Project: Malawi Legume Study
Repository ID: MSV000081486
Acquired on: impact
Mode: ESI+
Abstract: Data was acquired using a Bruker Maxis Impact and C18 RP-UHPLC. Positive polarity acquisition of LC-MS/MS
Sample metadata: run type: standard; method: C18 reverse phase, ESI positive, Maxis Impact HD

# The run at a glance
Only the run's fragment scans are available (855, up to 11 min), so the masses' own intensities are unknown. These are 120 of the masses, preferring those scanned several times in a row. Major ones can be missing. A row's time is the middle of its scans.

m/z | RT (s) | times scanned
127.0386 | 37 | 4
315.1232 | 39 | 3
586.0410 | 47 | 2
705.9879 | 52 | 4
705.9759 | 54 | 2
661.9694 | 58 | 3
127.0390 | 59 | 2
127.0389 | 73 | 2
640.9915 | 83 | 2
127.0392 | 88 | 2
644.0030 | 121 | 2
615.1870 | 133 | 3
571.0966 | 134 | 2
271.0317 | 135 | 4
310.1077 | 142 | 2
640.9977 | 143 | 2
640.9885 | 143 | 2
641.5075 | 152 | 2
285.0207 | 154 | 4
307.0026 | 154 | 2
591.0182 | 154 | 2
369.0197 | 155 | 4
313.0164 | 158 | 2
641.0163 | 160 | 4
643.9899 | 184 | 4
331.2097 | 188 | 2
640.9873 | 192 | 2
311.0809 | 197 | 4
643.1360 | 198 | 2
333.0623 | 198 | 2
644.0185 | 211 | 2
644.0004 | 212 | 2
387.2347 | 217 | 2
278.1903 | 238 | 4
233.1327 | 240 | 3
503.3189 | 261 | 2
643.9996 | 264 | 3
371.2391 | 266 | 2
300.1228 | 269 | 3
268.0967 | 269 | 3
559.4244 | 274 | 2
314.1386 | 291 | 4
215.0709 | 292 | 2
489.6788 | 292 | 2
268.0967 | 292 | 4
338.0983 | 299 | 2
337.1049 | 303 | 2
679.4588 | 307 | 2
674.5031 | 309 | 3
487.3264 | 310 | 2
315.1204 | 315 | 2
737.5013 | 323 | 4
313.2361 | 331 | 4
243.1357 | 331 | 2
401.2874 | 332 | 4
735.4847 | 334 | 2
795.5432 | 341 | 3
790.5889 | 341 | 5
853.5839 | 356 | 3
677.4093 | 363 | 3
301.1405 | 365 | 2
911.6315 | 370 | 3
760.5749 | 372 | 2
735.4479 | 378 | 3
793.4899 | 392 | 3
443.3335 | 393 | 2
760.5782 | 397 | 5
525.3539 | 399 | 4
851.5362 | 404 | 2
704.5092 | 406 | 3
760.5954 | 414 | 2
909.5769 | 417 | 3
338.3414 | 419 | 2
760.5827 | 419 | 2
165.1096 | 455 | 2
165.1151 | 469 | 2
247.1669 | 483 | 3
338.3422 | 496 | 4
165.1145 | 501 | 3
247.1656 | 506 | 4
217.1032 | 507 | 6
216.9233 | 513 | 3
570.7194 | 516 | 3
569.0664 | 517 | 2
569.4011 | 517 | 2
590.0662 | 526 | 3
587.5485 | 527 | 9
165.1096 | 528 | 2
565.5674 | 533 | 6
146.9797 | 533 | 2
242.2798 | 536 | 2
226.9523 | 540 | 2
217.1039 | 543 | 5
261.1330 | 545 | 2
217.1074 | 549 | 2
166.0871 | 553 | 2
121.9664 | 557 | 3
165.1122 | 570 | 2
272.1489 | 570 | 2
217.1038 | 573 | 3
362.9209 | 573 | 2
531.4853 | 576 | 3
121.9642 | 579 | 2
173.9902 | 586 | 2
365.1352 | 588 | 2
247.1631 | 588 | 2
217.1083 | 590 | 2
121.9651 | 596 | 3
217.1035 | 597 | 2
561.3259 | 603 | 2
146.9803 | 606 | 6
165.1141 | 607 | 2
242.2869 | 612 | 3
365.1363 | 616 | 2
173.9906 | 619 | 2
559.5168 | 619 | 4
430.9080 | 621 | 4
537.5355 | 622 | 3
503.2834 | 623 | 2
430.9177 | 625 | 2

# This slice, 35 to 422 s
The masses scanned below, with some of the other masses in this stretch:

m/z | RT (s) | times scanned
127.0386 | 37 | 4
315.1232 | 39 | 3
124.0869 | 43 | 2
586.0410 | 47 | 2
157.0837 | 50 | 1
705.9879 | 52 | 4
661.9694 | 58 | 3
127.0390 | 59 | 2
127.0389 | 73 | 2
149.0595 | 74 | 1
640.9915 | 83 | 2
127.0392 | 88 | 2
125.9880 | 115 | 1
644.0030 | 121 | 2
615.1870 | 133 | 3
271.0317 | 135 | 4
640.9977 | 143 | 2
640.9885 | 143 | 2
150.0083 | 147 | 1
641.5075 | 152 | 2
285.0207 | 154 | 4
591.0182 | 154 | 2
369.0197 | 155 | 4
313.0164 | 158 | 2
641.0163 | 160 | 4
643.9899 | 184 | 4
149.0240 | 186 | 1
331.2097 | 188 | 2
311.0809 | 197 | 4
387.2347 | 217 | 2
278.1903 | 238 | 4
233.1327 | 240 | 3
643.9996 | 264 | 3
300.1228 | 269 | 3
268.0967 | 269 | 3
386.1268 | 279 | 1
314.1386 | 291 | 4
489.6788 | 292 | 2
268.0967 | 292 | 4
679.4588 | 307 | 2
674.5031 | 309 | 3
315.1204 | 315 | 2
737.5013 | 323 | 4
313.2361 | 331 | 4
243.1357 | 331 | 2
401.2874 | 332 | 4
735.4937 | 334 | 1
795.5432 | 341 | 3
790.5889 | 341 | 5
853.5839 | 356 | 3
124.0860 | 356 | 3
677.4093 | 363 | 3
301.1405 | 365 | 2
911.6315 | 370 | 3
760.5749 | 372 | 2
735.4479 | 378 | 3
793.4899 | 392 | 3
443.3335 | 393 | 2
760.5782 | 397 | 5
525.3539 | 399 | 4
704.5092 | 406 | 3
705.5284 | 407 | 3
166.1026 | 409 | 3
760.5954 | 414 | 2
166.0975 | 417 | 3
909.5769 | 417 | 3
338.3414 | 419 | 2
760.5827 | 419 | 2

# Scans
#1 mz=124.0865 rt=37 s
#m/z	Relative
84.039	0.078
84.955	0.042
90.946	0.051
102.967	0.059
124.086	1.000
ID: Tentative composition C6H10N3+.

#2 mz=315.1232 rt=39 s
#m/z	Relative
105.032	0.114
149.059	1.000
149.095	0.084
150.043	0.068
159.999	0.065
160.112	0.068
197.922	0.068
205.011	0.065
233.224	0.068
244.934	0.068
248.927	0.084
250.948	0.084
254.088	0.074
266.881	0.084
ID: Tentatively Diethylene glycol dibenzoate, O=C(OCCOCCOC(=O)c1ccccc1)c1ccccc1 (C18H18O5, [M+H]+).
Peak formulas, by exact mass:
- 149.059 = C9H9O2+
Ranked candidates for C18H18O5 [M+H]+:
- Diethylene glycol dibenzoate, O=C(OCCOCCOC(=O)c1ccccc1)c1ccccc1: 51%
- not listed: 49%

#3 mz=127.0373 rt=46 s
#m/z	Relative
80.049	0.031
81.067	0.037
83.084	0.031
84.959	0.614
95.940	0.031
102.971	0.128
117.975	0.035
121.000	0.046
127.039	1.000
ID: Likely inorganic or metal-containing ion.

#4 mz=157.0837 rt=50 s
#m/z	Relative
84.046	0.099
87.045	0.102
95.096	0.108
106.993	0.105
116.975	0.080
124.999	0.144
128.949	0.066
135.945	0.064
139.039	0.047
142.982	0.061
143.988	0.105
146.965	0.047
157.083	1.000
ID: Tentative composition C6H14NaO3+. The call may need more than this one scan.

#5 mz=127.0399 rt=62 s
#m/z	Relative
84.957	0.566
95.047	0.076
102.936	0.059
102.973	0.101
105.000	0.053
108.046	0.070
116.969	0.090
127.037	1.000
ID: Likely inorganic or metal-containing ion.

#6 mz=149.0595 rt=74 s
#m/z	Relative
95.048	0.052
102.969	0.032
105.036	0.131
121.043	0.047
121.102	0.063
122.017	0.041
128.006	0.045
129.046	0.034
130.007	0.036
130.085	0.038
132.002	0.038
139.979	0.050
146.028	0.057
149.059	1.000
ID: Ion C9H9O2+, likely [M+H]+ of C9H8O2; structure open.

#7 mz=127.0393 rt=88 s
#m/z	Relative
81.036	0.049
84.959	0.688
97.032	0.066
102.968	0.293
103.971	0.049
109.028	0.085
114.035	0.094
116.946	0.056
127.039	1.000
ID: Tentative composition C6H7O3+.

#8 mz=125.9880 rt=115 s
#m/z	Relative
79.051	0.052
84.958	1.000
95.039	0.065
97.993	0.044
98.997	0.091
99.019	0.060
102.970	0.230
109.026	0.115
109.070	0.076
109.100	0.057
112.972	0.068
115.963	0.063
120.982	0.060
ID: Probably not a sample metabolite as such: iron adduct ion, FeC3H6N2+. A better scan would help confirm this.

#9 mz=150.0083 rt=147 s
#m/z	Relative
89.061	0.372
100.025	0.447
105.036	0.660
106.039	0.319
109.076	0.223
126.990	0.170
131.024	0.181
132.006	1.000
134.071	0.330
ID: No formula scored well. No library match.

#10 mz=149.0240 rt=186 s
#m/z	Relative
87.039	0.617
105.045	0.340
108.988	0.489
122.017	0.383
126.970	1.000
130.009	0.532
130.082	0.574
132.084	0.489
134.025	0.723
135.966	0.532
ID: Tentative composition C8H5O3+. A better scan would help confirm this.

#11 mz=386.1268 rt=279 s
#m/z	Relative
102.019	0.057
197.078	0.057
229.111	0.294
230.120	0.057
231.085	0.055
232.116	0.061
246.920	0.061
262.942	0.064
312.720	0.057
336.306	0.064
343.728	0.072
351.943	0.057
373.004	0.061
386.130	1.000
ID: By mass alone: 102.019 C3H4NO3+. No formula scored well. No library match.

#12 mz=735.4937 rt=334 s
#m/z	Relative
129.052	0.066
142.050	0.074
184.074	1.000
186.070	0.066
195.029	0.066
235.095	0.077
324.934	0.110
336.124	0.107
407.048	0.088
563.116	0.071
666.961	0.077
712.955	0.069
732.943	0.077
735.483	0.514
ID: Tentatively the lipid PS 31:2 (C37H68NO10P, [M+NH4]+).
Peak formulas, by exact mass:
- 142.050 = C6H8NO3+
- 184.074 = C5H15NO4P+
- 195.029 = C9H7O5+
- 235.095 = C13H15O4+
- 336.124 = C20H18NO4+

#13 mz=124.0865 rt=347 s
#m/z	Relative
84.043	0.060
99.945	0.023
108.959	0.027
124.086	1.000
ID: The ion is C6H10N3+. A better scan would help confirm this.

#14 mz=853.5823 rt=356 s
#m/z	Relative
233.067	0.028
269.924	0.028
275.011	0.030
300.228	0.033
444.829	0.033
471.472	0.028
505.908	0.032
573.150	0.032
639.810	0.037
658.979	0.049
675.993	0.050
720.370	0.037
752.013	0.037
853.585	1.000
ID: Tentative composition C42H86NaO15+. This ion alone may not settle the call.

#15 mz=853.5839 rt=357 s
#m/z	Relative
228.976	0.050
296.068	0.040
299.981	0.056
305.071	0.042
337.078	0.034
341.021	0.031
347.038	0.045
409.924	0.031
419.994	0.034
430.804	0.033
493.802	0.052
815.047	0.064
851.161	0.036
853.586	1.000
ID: The ion is C42H86NaO15+. This ion alone may not settle the call.

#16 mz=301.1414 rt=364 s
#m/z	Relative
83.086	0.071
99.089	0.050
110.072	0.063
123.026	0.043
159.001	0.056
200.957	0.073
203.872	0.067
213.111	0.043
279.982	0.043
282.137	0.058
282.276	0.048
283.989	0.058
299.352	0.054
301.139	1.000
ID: Tentative composition C16H22NaO4+. A better scan would help confirm this.

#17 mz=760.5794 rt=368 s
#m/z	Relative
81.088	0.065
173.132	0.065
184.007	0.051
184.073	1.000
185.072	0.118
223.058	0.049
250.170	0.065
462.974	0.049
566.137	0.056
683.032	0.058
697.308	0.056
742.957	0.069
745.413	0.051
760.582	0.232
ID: Tentatively the lipid PC 34:1 (C42H82NO8P, [M+H]+). A better scan would help confirm this.
Peak formulas, by exact mass:
- 173.132 = C13H17+
- 184.073 = C5H15NO4P+
- 223.058 = C11H11O5+
- 760.582 = C42H83NO8P+ (precursor)

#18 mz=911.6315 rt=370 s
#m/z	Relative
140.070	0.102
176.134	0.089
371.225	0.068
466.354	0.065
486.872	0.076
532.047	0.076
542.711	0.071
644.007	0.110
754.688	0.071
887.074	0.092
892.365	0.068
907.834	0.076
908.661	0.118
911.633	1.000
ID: Tentative composition C45H92NaO16+. This ion alone may not settle the call.

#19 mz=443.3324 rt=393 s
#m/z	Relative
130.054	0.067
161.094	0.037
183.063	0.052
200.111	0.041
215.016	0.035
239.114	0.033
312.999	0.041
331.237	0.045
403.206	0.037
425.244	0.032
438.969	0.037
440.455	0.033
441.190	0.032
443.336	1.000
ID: Tentative composition C23H48NaO6+. This ion alone may not settle the call.

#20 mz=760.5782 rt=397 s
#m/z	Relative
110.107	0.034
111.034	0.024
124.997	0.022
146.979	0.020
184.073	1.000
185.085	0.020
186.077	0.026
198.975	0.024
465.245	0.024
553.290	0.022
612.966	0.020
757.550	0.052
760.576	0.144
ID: Probably PC 34:2, C42H80NO8P, as [M+H]+. What was isolated is the M+2 isotope of that ion.

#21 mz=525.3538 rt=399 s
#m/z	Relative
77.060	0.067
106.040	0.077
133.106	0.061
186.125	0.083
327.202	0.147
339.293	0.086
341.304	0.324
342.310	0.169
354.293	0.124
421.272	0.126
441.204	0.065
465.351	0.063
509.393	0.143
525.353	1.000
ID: By mass alone: 77.060 C3H9O2+. No formula scored well. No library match.

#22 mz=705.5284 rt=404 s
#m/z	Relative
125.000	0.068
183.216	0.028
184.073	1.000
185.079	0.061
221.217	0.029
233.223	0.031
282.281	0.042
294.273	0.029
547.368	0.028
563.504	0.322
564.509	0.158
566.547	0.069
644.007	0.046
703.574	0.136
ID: Tentative composition C38H75NO8P+. Class: Glycerophospholipids. What was isolated is the M+1 isotope of that ion.

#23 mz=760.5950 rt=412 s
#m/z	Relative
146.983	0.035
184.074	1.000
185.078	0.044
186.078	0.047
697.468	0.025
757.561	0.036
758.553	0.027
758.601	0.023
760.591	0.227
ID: Tentative composition C41H83N3O7P+. A better scan would help confirm this.
Peak formulas, by exact mass:
- 184.074 = C5H15NO4P+
- 760.591 = C41H83N3O7P+ (precursor)

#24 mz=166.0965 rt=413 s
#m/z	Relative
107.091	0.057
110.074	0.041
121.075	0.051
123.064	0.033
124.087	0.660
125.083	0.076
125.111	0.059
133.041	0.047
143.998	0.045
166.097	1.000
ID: Ion C8H12N3O+, likely [M+H]+ of C8H11N3O; structure open. A better scan would help confirm this.
Peak formulas, by exact mass:
- 124.087 = C6H10N3+ (C2H2O lost)
- 166.097 = C8H12N3O+ (precursor)

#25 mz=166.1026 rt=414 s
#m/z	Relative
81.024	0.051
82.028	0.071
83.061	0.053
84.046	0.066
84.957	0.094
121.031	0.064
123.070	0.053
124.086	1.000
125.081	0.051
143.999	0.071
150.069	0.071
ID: No formula scored well. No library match.

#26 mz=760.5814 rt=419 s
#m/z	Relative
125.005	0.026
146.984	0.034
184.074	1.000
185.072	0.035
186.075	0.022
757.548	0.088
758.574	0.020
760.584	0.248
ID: Ion C42H83NO8P+, likely [M+H]+ of C42H82NO8P; structure open. Class: Glycerophospholipids.
Peak formulas, by exact mass:
- 184.074 = C5H15NO4P+
- 760.584 = C42H83NO8P+ (precursor)

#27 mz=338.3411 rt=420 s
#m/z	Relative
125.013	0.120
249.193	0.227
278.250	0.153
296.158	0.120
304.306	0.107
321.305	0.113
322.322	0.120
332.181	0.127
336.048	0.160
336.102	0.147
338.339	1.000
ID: Tentative composition C22H44NO+. A better scan would help confirm this.

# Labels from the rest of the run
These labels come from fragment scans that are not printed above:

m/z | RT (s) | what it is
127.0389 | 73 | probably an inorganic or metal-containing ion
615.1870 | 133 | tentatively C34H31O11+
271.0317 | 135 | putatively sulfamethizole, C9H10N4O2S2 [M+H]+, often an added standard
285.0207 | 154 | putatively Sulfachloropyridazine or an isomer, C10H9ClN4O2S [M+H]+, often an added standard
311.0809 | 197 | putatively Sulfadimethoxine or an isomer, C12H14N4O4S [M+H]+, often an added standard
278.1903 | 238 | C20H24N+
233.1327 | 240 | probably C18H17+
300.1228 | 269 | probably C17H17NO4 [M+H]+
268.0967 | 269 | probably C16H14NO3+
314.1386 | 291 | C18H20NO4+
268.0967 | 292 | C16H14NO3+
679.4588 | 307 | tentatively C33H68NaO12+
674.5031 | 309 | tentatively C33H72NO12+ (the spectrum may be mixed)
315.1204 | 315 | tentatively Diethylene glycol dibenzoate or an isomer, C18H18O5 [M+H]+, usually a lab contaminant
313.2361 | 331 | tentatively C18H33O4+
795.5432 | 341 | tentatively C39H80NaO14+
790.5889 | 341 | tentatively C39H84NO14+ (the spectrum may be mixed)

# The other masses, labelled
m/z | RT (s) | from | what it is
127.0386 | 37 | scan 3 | probably an inorganic or metal-containing ion
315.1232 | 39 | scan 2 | tentatively Diethylene glycol dibenzoate, C18H18O5 [M+H]+, usually a lab contaminant
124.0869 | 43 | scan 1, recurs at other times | tentatively C6H10N3+ (perhaps background, or a peak's tail)
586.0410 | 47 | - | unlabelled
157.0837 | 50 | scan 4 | tentatively C6H14NaO3+
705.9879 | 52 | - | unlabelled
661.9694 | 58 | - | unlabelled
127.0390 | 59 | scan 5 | probably an inorganic or metal-containing ion
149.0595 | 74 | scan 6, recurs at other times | probably C9H8O2 [M+H]+ (perhaps background, or a peak's tail)
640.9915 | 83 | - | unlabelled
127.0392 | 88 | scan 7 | tentatively C6H7O3+
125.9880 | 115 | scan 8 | probably an iron adduct ion
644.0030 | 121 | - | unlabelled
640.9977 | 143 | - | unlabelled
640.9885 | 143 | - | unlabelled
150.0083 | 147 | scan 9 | unlabelled
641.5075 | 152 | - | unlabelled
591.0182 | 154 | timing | probably [2M+Na]+ of the molecule that gives 285.0207 (putatively Sulfachloropyridazine or an isomer), often an added standard
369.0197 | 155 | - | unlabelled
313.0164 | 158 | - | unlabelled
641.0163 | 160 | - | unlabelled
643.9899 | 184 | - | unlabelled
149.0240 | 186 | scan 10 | tentatively C8H5O3+
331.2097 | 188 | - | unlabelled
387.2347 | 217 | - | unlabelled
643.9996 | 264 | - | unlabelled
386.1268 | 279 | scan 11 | unlabelled
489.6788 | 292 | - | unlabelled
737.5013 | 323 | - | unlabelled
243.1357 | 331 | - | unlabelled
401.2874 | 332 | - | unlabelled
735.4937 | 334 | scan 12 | tentatively PS 31:2, C37H68NO10P [M+NH4]+
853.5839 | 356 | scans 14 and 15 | tentatively C42H86NaO15+
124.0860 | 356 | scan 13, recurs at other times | probably C6H10N3+ (perhaps background, or a peak's tail)
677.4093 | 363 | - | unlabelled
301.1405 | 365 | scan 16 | tentatively C16H22NaO4+
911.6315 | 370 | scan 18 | tentatively C45H92NaO16+
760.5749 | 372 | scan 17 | tentatively PC 34:1, C42H82NO8P [M+H]+
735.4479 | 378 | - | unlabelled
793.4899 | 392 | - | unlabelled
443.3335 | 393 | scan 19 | tentatively C23H48NaO6+
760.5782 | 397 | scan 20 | perhaps an isotope peak of C42H81NO8P+
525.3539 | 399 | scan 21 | unlabelled
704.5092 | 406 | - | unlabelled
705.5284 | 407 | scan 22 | perhaps an isotope peak of C38H75NO8P+
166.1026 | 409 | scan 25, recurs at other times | unlabelled (perhaps background, or a peak's tail)
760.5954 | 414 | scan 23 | tentatively C41H83N3O7P+
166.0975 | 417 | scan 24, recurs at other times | probably C8H11N3O [M+H]+ (perhaps background, or a peak's tail)
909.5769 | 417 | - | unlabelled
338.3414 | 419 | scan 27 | tentatively C22H44NO+
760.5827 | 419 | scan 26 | probably C42H82NO8P [M+H]+

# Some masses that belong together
- At 154 s, 2 masses probably come from one molecule, putatively Sulfachloropyridazine or an isomer (C10H9ClN4O2S), often an added standard: 285.0207 [M+H]+ and 591.0182 [2M+Na]+.